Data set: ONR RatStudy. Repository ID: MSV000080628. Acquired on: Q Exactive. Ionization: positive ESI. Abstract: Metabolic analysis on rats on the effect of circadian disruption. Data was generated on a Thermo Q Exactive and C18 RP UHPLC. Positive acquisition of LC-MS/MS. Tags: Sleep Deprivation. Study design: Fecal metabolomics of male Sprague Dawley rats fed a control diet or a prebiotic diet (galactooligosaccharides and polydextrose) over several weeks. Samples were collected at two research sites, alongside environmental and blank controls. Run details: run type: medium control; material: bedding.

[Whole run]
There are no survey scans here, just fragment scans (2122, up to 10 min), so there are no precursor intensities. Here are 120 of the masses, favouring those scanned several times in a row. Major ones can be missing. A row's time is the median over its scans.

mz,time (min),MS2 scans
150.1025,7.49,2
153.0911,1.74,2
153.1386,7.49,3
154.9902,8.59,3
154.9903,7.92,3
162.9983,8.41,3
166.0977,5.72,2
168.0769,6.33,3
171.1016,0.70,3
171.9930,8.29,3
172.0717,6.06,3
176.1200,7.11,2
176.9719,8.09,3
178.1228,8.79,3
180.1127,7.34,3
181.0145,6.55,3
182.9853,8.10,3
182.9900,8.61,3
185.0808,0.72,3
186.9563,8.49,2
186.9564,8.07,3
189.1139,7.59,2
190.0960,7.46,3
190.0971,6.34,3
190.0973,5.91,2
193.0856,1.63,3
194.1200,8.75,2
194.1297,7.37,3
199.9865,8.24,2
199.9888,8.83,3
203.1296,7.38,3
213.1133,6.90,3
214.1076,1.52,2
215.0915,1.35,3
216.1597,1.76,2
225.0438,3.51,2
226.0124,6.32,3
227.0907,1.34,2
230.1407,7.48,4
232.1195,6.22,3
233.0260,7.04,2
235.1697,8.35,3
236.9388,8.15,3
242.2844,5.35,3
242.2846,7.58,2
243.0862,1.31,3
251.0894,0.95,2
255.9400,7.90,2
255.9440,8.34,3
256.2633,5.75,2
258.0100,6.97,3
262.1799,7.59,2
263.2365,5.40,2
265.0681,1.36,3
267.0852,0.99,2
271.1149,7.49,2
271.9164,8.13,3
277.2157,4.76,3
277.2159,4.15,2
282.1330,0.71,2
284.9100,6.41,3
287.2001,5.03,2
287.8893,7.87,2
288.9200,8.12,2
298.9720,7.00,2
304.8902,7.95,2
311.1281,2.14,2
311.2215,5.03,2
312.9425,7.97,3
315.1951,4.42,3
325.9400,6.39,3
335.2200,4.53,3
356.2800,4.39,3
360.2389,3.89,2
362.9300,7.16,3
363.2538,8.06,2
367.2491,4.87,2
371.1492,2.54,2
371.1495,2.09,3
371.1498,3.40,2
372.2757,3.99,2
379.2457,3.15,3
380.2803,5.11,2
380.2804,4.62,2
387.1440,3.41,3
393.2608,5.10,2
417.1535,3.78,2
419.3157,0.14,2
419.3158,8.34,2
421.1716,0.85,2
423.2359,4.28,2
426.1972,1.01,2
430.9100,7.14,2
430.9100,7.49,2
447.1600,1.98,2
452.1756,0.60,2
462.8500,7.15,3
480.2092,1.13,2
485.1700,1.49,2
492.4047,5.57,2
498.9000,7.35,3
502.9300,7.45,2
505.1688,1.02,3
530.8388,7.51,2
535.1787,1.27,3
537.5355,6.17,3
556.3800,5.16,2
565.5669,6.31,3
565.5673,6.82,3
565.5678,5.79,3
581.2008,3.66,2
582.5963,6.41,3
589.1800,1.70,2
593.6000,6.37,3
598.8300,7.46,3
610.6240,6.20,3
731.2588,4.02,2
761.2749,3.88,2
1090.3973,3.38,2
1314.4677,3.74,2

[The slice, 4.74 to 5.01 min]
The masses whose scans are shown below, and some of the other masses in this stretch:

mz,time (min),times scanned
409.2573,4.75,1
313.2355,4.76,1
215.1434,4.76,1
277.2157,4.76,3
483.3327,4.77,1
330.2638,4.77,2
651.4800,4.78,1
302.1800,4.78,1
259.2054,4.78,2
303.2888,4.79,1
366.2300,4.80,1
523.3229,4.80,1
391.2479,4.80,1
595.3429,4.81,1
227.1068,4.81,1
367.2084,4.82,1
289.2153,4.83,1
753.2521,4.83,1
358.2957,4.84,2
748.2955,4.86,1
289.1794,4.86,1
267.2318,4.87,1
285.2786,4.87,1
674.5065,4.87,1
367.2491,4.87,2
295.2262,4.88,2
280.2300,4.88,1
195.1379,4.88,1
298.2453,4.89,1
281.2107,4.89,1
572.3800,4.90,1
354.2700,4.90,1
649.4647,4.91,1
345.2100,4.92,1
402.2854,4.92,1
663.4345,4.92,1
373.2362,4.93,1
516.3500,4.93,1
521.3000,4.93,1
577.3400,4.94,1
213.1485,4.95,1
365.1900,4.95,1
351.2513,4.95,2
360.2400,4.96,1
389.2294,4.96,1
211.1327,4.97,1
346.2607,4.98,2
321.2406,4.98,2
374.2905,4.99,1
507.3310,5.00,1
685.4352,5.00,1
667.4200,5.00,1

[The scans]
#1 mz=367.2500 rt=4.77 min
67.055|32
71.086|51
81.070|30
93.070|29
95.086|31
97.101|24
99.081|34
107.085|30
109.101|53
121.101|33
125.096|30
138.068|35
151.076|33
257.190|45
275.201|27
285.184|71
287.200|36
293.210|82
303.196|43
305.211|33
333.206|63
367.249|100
Tentative composition C21H35O5+. This scan alone may not settle the call.
Peak assignments: 67.055 C5H7+; 71.086 C5H11+; 81.070 C6H9+; 93.070 C7H9+; 95.086 C7H11+; 97.101 C7H13+; 99.081 C6H11O+; 107.085 C8H11+; 109.101 C8H13+; 121.101 C9H13+; 125.096 C8H13O+; 138.068 C8H10O2+•; 151.076 C9H11O2+; 257.190 C18H25O+; 275.201 C18H27O2+ loss of C3H8O3; 285.184 C19H25O2+; 287.200 C19H27O2+; 293.210 C18H29O3+ loss of C3H6O2; 303.196 C19H27O3+; 305.211 C19H29O3+ loss of C2H6O2; 333.206 C20H29O4+; 367.249 C21H35O5+ (precursor)

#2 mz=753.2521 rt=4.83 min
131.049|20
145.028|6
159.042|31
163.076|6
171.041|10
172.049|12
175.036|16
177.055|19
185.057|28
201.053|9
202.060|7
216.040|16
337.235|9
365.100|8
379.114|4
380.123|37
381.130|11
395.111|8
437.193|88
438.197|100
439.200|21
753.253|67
Tentatively Erythro-carolignan E, COc1cc(C=CC(=O)OCCCc2ccc(OC(COC(=O)C=Cc3ccc(O)c(OC)c3)C(O)c3ccc(O)c(OC)c3)c(OC)c2)ccc1O or a related isomer (C40H42O13, [M+Na]+).
Peak assignments: 131.049 C9H7O+; 145.028 C9H5O2+; 159.042 C8H8NaO2+; 163.076 C10H11O2+; 171.041 C9H8NaO2+; 172.049 C9H9NaO2+•; 175.036 C8H8NaO3+; 177.055 C10H9O3+; 185.057 C10H10NaO2+; 201.053 C10H10NaO3+; 216.040 C10H9NaO4+•; 365.100 C19H18NaO6+; 380.123 C20H21NaO6+•; 437.193 C24H30NaO6+; 753.253 C40H42NaO13+ (precursor)
Ranked candidates for C40H42O13 [M+Na]+: Erythro-carolignan E, COc1cc(C=CC(=O)OCCCc2ccc(OC(COC(=O)C=Cc3ccc(O)c(OC)c3)C(O)c3ccc(O)c(OC)c3)c(OC)c2)ccc1O, p=0.32; COc1ccc(C(O)C(COC(=O)C=Cc2ccc(O)c(OC)c2)Oc2ccc(CCCOC(=O)C=Cc3ccc(O)c(OC)c3)cc2OC)cc1O, p=0.04; other, p=0.64

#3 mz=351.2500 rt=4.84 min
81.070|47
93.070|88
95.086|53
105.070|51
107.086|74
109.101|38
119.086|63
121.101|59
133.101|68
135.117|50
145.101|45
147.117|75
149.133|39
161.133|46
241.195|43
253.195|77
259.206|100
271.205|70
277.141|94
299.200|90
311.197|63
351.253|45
By mass alone: 149.133 C11H17+, 147.117 C11H15+, 145.101 C11H13+, 135.117 C10H15+, 133.101 C10H13+, 121.101 C9H13+, 119.086 C9H11+, 109.101 C8H13+, 107.086 C8H11+, 105.070 C8H9+, 95.086 C7H11+, 93.070 C7H9+, 81.070 C6H9+.

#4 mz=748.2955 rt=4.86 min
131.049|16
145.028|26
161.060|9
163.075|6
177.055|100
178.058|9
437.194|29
Comes out with scan 2, and together they fit one molecule, C40H42O13, as [M+Na]+ there and [M+NH4]+ here. That would make the ion C40H46NO13+.
Peak assignments: 131.049 C9H7O+; 145.028 C9H5O2+; 161.060 C10H9O2+; 163.075 C10H11O2+; 177.055 C10H9O3+; 437.194 C26H29O6+
Ranked candidates for C40H42O13 [M+NH4]+: Erythro-carolignan E, COc1cc(C=CC(=O)OCCCc2ccc(OC(COC(=O)C=Cc3ccc(O)c(OC)c3)C(O)c3ccc(O)c(OC)c3)c(OC)c2)ccc1O, p=0.49; COc1ccc(C(O)C(COC(=O)C=Cc2ccc(O)c(OC)c2)Oc2ccc(CCCOC(=O)C=Cc3ccc(O)c(OC)c3)cc2OC)cc1O, p=0.04; other, p=0.47

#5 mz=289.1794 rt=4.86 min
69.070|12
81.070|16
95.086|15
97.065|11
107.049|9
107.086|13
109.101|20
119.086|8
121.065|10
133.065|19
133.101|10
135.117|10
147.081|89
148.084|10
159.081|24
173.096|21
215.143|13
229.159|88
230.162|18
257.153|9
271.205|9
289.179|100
Ion C18H25O3+, likely [M+H]+ of C18H24O3; structure open.
Peak assignments: 69.070 C5H9+; 81.070 C6H9+; 95.086 C7H11+ loss of C11H14O3; 97.065 C6H9O+ loss of C12H16O2; 107.049 C7H7O+ loss of C11H18O2; 107.086 C8H11+ loss of C10H14O3; 109.101 C8H13+ loss of C10H12O3; 119.086 C9H11+ loss of C9H14O3; 121.065 C8H9O+ loss of C10H16O2; 133.065 C9H9O+ loss of C9H16O2; 133.101 C10H13+ loss of C8H12O3; 135.117 C10H15+ loss of C8H10O3; 147.081 C10H11O+ loss of C8H14O2; 159.081 C11H11O+ loss of C7H14O2; 173.096 C12H13O+ loss of C6H12O2; 215.143 C15H19O+ loss of C3H6O2; 229.159 C16H21O+ loss of C2H4O2; 257.153 C17H21O2+ loss of CH4O; 289.179 C18H25O3+ (precursor)
Ranked candidates for C18H24O3 [M+H]+: COC(=O)C1(C)CCCC2(C)c3cc(O)ccc3CCC12, p=0.14; COC(=O)C1(C)CCCC2(C)c3ccc(O)cc3CCC12, p=0.05; COC(=O)C1(C)CCC2c3ccc(O)cc3CCC2C1C, p=0.04; other, p=0.77

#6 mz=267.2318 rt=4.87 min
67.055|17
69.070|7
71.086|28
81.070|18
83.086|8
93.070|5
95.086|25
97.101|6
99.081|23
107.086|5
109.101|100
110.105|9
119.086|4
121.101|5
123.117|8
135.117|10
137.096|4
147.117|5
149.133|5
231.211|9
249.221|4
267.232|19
Ion C17H31O2+, likely [M+H]+ of C17H30O2; structure open.
Peak assignments: 67.055 C5H7+; 69.070 C5H9+ loss of C12H22O2; 71.086 C5H11+ loss of C12H20O2; 81.070 C6H9+ loss of C11H22O2; 83.086 C6H11+ loss of C11H20O2; 93.070 C7H9+ loss of C10H22O2; 95.086 C7H11+ loss of C10H20O2; 97.101 C7H13+ loss of C10H18O2; 99.081 C6H11O+ loss of C11H20O; 107.086 C8H11+ loss of C9H20O2; 109.101 C8H13+ loss of C9H18O2; 121.101 C9H13+ loss of C8H18O2; 123.117 C9H15+ loss of C8H16O2; 135.117 C10H15+ loss of C7H16O2; 137.096 C9H13O+ loss of C8H18O; 149.133 C11H17+ loss of C6H14O2; 231.211 C17H27+ loss of 2 H2O; 249.221 C17H29O+ loss of H2O; 267.232 C17H31O2+ (precursor)

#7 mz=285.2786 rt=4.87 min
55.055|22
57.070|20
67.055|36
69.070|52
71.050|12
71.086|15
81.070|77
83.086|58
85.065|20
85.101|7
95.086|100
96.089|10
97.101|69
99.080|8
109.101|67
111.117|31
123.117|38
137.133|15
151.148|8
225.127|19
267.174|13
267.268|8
Composition C18H37O2+; not identified further. Class: Fatty Acyls.
Peak assignments: 55.055 C4H7+; 57.070 C4H9+; 67.055 C5H7+; 69.070 C5H9+; 71.050 C4H7O+; 71.086 C5H11+; 81.070 C6H9+; 83.086 C6H11+; 85.065 C5H9O+; 85.101 C6H13+; 95.086 C7H11+; 97.101 C7H13+ loss of C11H24O2; 99.080 C6H11O+ loss of C12H26O; 109.101 C8H13+; 111.117 C8H15+ loss of C10H22O2; 123.117 C9H15+; 137.133 C10H17+; 151.148 C11H19+; 267.268 C18H35O+ loss of H2O

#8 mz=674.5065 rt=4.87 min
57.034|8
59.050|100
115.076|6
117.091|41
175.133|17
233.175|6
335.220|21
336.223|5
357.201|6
Best structure, with high confidence: PPG (11), CC(O)COC(C)COC(C)COC(C)COC(C)COC(C)COC(C)COC(C)COC(C)COC(C)COC(C)CO (C33H68O12, [M+NH4]+).
Peak assignments: 57.034 C3H5O+; 59.050 C3H7O+; 115.076 C6H11O2+; 117.091 C6H13O2+; 175.133 C9H19O3+; 233.175 C12H25O4+
Ranked candidates for C33H68O12 [M+NH4]+: PPG (11), CC(O)COC(C)COC(C)COC(C)COC(C)COC(C)COC(C)COC(C)COC(C)COC(C)COC(C)CO, p=0.91; other, p=0.09

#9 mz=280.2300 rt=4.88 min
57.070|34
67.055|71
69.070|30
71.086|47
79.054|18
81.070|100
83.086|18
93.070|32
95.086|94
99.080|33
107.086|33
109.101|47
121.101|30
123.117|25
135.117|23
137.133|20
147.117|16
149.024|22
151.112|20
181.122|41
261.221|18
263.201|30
By mass alone: 79.054 C6H7+, 71.086 C5H11+, 69.070 C5H9+, 67.055 C5H7+, 57.070 C4H9+.

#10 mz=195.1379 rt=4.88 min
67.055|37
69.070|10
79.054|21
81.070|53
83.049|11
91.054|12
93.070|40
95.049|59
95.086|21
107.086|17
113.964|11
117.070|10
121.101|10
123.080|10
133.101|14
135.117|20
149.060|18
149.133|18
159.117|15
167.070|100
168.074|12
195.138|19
Composition C12H19O2+; not identified further.
Peak assignments: 67.055 C5H7+ loss of C7H12O2; 69.070 C5H9+ loss of C7H10O2; 79.054 C6H7+ loss of C6H12O2; 81.070 C6H9+ loss of C6H10O2; 83.049 C5H7O+ loss of C7H12O; 91.054 C7H7+ loss of C5H12O2; 93.070 C7H9+ loss of C5H10O2; 95.049 C6H7O+ loss of C6H12O; 95.086 C7H11+ loss of C5H8O2; 107.086 C8H11+ loss of C4H8O2; 117.070 C9H9+; 121.101 C9H13+ loss of C3H6O2; 123.080 C8H11O+ loss of C4H8O; 133.101 C10H13+ loss of C2H6O2; 135.117 C10H15+ loss of C2H4O2; 149.133 C11H17+ loss of CH2O2; 159.117 C12H15+ loss of 2 H2O; 195.138 C12H19O2+ (precursor)

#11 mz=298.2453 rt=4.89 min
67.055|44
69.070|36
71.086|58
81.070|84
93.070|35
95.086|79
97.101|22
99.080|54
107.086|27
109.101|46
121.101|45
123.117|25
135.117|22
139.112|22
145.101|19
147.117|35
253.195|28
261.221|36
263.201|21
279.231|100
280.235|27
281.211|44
Tentative composition C18H33O3+. The selected precursor is its M+1 isotope peak.

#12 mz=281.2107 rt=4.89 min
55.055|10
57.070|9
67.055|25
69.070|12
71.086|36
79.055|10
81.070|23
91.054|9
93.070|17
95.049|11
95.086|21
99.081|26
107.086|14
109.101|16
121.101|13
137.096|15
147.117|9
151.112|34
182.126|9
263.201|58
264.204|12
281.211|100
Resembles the [M+H]+ spectrum of FA 18:3;O (m/z 295.2268); the precursor differs by -CH2. Formula C17H28O3, [M+H]+. Most simply one CH2 fewer (demethylated form or lower homolog), position undetermined. The scaffold is a hypothesis.
Peak assignments: 55.055 C4H7+; 57.070 C4H9+; 67.055 C5H7+; 69.070 C5H9+; 71.086 C5H11+; 79.055 C6H7+; 81.070 C6H9+; 91.054 C7H7+ loss of C10H22O3; 93.070 C7H9+ loss of C10H20O3; 95.049 C6H7O+ loss of C11H22O2; 95.086 C7H11+ loss of C10H18O3; 99.081 C6H11O+ loss of C11H18O2; 107.086 C8H11+ loss of C9H18O3; 109.101 C8H13+ loss of C9H16O3; 121.101 C9H13+ loss of C8H16O3; 137.096 C9H13O+ loss of C8H16O2; 147.117 C11H15+ loss of C6H14O3; 151.112 C10H15O+ loss of C7H14O2; 263.201 C17H27O2+ loss of H2O; 281.211 C17H29O3+ (precursor)

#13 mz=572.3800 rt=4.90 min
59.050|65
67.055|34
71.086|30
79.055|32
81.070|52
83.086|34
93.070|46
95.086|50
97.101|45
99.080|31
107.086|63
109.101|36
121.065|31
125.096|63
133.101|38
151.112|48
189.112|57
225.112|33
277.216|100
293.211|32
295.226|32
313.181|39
Ranked ion formulas (unconfirmed): C30H54NO9+ 0.67. If C30H54NO9+: assigned ions: 313.181 C20H25O3+, 295.226 C18H31O3+, 293.211 C18H29O3+, 277.216 C18H29O2+, 225.112 C12H17O4+, 189.112 C9H17O4+, 151.112 C10H15O+, 133.101 C10H13+, 125.096 C8H13O+, 121.065 C8H9O+, 109.101 C8H13+, 107.086 C8H11+, 99.080 C6H11O+, 97.101 C7H13+, 95.086 C7H11+, 93.070 C7H9+, 83.086 C6H11+, 81.070 C6H9+, 79.055 C6H7+, 71.086 C5H11+, 67.055 C5H7+, 59.050 C3H7O+.

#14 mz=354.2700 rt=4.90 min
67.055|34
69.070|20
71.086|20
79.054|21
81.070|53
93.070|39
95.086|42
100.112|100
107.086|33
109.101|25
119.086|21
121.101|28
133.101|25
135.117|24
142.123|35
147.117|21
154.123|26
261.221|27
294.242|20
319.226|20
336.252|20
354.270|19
By mass alone: 147.117 C11H15+, 135.117 C10H15+, 133.101 C10H13+, 121.101 C9H13+, 119.086 C9H11+, 109.101 C8H13+, 107.086 C8H11+, 100.112 C6H14N+, 95.086 C7H11+, 93.070 C7H9+, 81.070 C6H9+, 79.054 C6H7+, 71.086 C5H11+, 69.070 C5H9+, 67.055 C5H7+.

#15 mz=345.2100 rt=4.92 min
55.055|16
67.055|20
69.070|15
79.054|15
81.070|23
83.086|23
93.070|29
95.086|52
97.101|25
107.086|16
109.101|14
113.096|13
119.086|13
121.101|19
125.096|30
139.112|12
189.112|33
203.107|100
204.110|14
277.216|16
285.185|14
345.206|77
By mass alone: 121.101 C9H13+, 119.086 C9H11+, 109.101 C8H13+, 107.086 C8H11+, 97.101 C7H13+, 95.086 C7H11+, 93.070 C7H9+, 83.086 C6H11+, 81.070 C6H9+, 79.054 C6H7+, 69.070 C5H9+, 67.055 C5H7+, 55.055 C4H7+.

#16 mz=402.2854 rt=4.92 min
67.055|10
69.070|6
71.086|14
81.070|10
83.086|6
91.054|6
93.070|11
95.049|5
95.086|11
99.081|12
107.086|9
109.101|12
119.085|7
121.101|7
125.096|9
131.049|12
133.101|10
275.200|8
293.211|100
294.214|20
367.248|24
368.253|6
Tentatively the lipid MG 18:3;O2 (C21H36O6, [M+NH4]+).
Peak assignments: 67.055 C5H7+; 69.070 C5H9+; 71.086 C5H11+; 81.070 C6H9+; 83.086 C6H11+; 91.054 C7H7+; 93.070 C7H9+; 95.049 C6H7O+; 95.086 C7H11+; 99.081 C6H11O+; 107.086 C8H11+; 109.101 C8H13+; 119.085 C9H11+; 121.101 C9H13+; 125.096 C8H13O+; 131.049 C9H7O+; 133.101 C10H13+; 275.200 C18H27O2+; 293.211 C18H29O3+; 367.248 C21H35O5+ loss of H2O + NH3

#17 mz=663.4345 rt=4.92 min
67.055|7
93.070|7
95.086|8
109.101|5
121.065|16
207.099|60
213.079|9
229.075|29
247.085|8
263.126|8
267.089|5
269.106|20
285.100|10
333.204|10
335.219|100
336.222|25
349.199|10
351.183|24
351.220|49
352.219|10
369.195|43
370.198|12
By mass alone: 121.065 C8H9O+, 109.101 C8H13+, 95.086 C7H11+, 93.070 C7H9+, 67.055 C5H7+.

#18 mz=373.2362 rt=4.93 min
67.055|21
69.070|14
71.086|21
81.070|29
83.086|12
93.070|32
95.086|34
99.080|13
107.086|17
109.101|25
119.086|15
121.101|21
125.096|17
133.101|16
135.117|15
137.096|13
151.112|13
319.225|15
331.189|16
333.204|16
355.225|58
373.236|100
Tentative composition C23H33O4+. This scan alone may not settle the call.
Peak assignments: 67.055 C5H7+; 69.070 C5H9+; 71.086 C5H11+; 81.070 C6H9+; 83.086 C6H11+; 93.070 C7H9+; 95.086 C7H11+; 99.080 C6H11O+; 107.086 C8H11+; 109.101 C8H13+; 119.086 C9H11+; 121.101 C9H13+; 125.096 C8H13O+; 133.101 C10H13+; 135.117 C10H15+; 137.096 C9H13O+; 151.112 C10H15O+; 319.225 C20H31O3+ loss of C3H2O; 331.189 C20H27O4+ loss of C3H6; 333.204 C20H29O4+ loss of C3H4; 373.236 C23H33O4+ (precursor)

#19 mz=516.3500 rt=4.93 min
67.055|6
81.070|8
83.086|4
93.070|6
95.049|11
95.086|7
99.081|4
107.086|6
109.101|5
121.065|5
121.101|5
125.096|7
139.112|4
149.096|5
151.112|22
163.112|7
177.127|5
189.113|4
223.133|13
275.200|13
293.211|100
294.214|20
Ranked ion formulas (unconfirmed): C27H50NO8+ 0.11. By mass alone: 109.101 C8H13+, 107.086 C8H11+, 95.086 C7H11+, 93.070 C7H9+, 81.070 C6H9+, 67.055 C5H7+.

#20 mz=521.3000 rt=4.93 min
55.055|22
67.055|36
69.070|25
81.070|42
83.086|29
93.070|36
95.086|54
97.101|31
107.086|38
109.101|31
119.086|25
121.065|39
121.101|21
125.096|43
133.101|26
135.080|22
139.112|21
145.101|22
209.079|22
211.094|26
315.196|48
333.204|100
By mass alone: 145.101 C11H13+, 133.101 C10H13+, 121.101 C9H13+, 121.065 C8H9O+, 119.086 C9H11+, 109.101 C8H13+, 107.086 C8H11+, 97.101 C7H13+, 95.086 C7H11+, 93.070 C7H9+, 83.086 C6H11+, 81.070 C6H9+, 69.070 C5H9+, 67.055 C5H7+, 55.055 C4H7+.

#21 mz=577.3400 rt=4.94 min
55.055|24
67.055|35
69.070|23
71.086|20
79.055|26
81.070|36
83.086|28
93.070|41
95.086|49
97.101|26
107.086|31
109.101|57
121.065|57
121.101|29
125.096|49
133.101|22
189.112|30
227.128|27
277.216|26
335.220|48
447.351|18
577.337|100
Ranked ion formulas (unconfirmed): C29H53O9S+ 0.16; C32H49O9+ 0.11. By mass alone: 133.101 C10H13+, 121.101 C9H13+, 121.065 C8H9O+, 109.101 C8H13+, 107.086 C8H11+, 97.101 C7H13+, 95.086 C7H11+, 93.070 C7H9+, 83.086 C6H11+, 81.070 C6H9+, 79.055 C6H7+, 71.086 C5H11+, 69.070 C5H9+, 67.055 C5H7+, 55.055 C4H7+.

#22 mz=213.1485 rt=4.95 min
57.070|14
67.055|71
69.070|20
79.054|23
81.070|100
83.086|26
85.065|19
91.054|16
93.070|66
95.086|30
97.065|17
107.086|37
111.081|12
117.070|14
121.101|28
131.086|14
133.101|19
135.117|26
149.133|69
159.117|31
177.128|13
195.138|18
Composition C12H21O3+; not identified further.
Peak assignments: 57.070 C4H9+ loss of C8H12O3; 67.055 C5H7+ loss of C7H14O3; 69.070 C5H9+ loss of C7H12O3; 79.054 C6H7+ loss of C6H14O3; 81.070 C6H9+ loss of C6H12O3; 83.086 C6H11+ loss of C6H10O3; 85.065 C5H9O+ loss of C7H12O2; 91.054 C7H7+; 93.070 C7H9+ loss of C5H12O3; 95.086 C7H11+ loss of C5H10O3; 97.065 C6H9O+ loss of C6H12O2; 107.086 C8H11+ loss of C4H10O3; 111.081 C7H11O+ loss of C5H10O2; 117.070 C9H9+; 121.101 C9H13+ loss of C3H8O3; 131.086 C10H11+; 133.101 C10H13+; 135.117 C10H15+ loss of C2H6O3; 149.133 C11H17+ loss of CH2O2 + H2O; 159.117 C12H15+ loss of 3 H2O; 177.128 C12H17O+ loss of 2 H2O; 195.138 C12H19O2+ loss of H2O
Ranked candidates for C12H22O4 [M+H-H2O]+: Dodecanedioic acid, O=C(O)CCCCCCCCCCC(=O)O, p=0.13; other, p=0.87

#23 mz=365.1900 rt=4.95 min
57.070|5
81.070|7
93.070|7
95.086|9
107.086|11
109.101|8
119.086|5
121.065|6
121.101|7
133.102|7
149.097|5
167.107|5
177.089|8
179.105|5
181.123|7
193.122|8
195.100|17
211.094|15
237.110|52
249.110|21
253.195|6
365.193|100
By mass alone: 149.097 C10H13O+, 133.102 C10H13+, 121.101 C9H13+, 121.065 C8H9O+, 119.086 C9H11+, 109.101 C8H13+, 107.086 C8H11+, 95.086 C7H11+, 93.070 C7H9+, 81.070 C6H9+, 57.070 C4H9+.

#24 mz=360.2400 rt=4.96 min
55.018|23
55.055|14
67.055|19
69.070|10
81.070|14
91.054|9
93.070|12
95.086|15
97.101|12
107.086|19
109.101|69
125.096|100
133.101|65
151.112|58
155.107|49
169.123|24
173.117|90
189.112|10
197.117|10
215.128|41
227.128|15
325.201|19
Composition C18H34NO6+; not identified further.
Peak assignments: 55.018 C3H3O+; 55.055 C4H7+; 67.055 C5H7+; 69.070 C5H9+; 81.070 C6H9+; 91.054 C7H7+; 93.070 C7H9+; 95.086 C7H11+; 97.101 C7H13+; 107.086 C8H11+; 109.101 C8H13+; 125.096 C8H13O+; 133.101 C10H13+; 151.112 C10H15O+; 155.107 C9H15O2+; 169.123 C10H17O2+ loss of C8H17NO4; 173.117 C9H17O3+ loss of C9H17NO3; 189.112 C9H17O4+ loss of C9H17NO2; 197.117 C11H17O3+ loss of C7H17NO3; 215.128 C11H19O4+ loss of C7H15NO2; 227.128 C12H19O4+ loss of C6H15NO2; 325.201 C18H29O5+ loss of H2O + NH3

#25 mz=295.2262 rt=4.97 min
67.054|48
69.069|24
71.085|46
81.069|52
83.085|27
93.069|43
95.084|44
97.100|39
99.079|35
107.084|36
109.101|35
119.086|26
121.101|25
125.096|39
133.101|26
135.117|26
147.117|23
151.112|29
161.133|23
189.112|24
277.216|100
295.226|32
Composition C18H31O3+; not identified further.
Peak assignments: 67.054 C5H7+; 69.069 C5H9+; 71.085 C5H11+; 109.101 C8H13+ loss of C10H18O3; 119.086 C9H11+ loss of C9H20O3; 121.101 C9H13+ loss of C9H18O3; 125.096 C8H13O+ loss of C10H18O2; 133.101 C10H13+ loss of C8H18O3; 135.117 C10H15+ loss of C8H16O3; 147.117 C11H15+ loss of C7H16O3; 151.112 C10H15O+ loss of C8H16O2; 161.133 C12H17+ loss of C6H14O3; 277.216 C18H29O2+ loss of H2O; 295.226 C18H31O3+ (precursor)

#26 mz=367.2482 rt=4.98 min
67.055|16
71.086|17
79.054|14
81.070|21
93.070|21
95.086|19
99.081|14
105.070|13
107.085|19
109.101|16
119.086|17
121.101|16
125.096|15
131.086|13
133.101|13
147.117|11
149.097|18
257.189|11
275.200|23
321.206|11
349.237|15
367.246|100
Appears at about the same time as scan 16, and the two masses fit one molecule, C21H36O6, as [M+NH4]+ there and [M+H-H2O]+ here. That would make the ion C21H35O5+.
Peak assignments: 67.055 C5H7+; 79.054 C6H7+; 81.070 C6H9+; 93.070 C7H9+; 95.086 C7H11+; 105.070 C8H9+; 107.085 C8H11+; 109.101 C8H13+; 119.086 C9H11+; 121.101 C9H13+; 125.096 C8H13O+; 131.086 C10H11+; 133.101 C10H13+; 147.117 C11H15+; 149.097 C10H13O+; 257.189 C18H25O+; 275.200 C18H27O2+ loss of C3H8O3; 349.237 C21H33O4+ loss of H2O; 367.246 C21H35O5+ (precursor)

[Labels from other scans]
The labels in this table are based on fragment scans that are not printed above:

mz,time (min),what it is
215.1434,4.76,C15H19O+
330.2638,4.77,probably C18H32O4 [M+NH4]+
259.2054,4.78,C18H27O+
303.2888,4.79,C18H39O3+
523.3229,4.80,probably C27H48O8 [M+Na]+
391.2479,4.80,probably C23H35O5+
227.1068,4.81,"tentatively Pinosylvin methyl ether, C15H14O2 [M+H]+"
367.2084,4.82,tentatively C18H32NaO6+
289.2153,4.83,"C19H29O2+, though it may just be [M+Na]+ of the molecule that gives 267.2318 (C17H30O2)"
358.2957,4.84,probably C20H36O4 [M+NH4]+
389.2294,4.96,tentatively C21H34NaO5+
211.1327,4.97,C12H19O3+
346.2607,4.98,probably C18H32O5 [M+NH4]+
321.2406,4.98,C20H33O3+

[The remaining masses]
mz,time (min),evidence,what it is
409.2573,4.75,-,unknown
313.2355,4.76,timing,probably [M+H]+ of the molecule that gives 330.2638 (C18H32O4)
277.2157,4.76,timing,probably [M+H-2H2O]+ of the molecule that gives 330.2638 (C18H32O4)
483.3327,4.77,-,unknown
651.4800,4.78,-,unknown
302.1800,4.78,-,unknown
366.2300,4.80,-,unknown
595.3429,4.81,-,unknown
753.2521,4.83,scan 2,"tentatively Erythro-carolignan E or an isomer, C40H42O13 [M+Na]+"
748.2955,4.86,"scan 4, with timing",probably [M+NH4]+ of the molecule that gives 753.2521 (tentatively Erythro-carolignan E or an isomer)
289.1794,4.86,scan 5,probably C18H24O3 [M+H]+
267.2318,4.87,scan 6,probably C17H30O2 [M+H]+
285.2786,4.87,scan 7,C18H37O2+
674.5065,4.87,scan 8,"PPG (11), C33H68O12 [M+NH4]+, usually a lab contaminant"
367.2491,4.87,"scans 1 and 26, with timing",probably [M+H-H2O]+ of the molecule that gives 402.2854 (tentatively MG 18:3;O2)
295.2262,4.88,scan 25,C18H31O3+
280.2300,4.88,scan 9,unknown
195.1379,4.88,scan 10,C12H19O2+
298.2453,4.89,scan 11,perhaps an isotope peak of C18H33O3+
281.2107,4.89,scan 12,probably C17H28O3 [M+H]+
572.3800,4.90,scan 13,unknown
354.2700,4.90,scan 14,unknown
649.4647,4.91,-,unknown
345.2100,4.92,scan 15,unknown
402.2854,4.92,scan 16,"tentatively MG 18:3;O2, C21H36O6 [M+NH4]+"
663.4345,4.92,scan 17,unknown
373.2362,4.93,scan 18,tentatively C23H33O4+
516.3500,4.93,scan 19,unknown
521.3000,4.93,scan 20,unknown
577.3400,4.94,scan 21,unknown
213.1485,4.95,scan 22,C12H21O3+
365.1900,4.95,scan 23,unknown
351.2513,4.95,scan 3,unknown
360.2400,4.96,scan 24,C18H34NO6+
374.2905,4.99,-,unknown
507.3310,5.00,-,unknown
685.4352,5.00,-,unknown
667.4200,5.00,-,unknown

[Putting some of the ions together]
- At 4.77 min, 3 masses probably come from one molecule, C18H32O4: 330.2638 [M+NH4]+, 313.2355 [M+H]+ and 277.2157 [M+H-2H2O]+.
- At 4.83 min, 2 masses probably come from one molecule, tentatively Erythro-carolignan E or an isomer (C40H42O13): 753.2521 [M+Na]+ and 748.2955 [M+NH4]+.
- At 4.92 min, 2 masses probably come from one molecule, tentatively MG 18:3;O2 (C21H36O6): 402.2854 [M+NH4]+ and 367.2491 [M+H-H2O]+.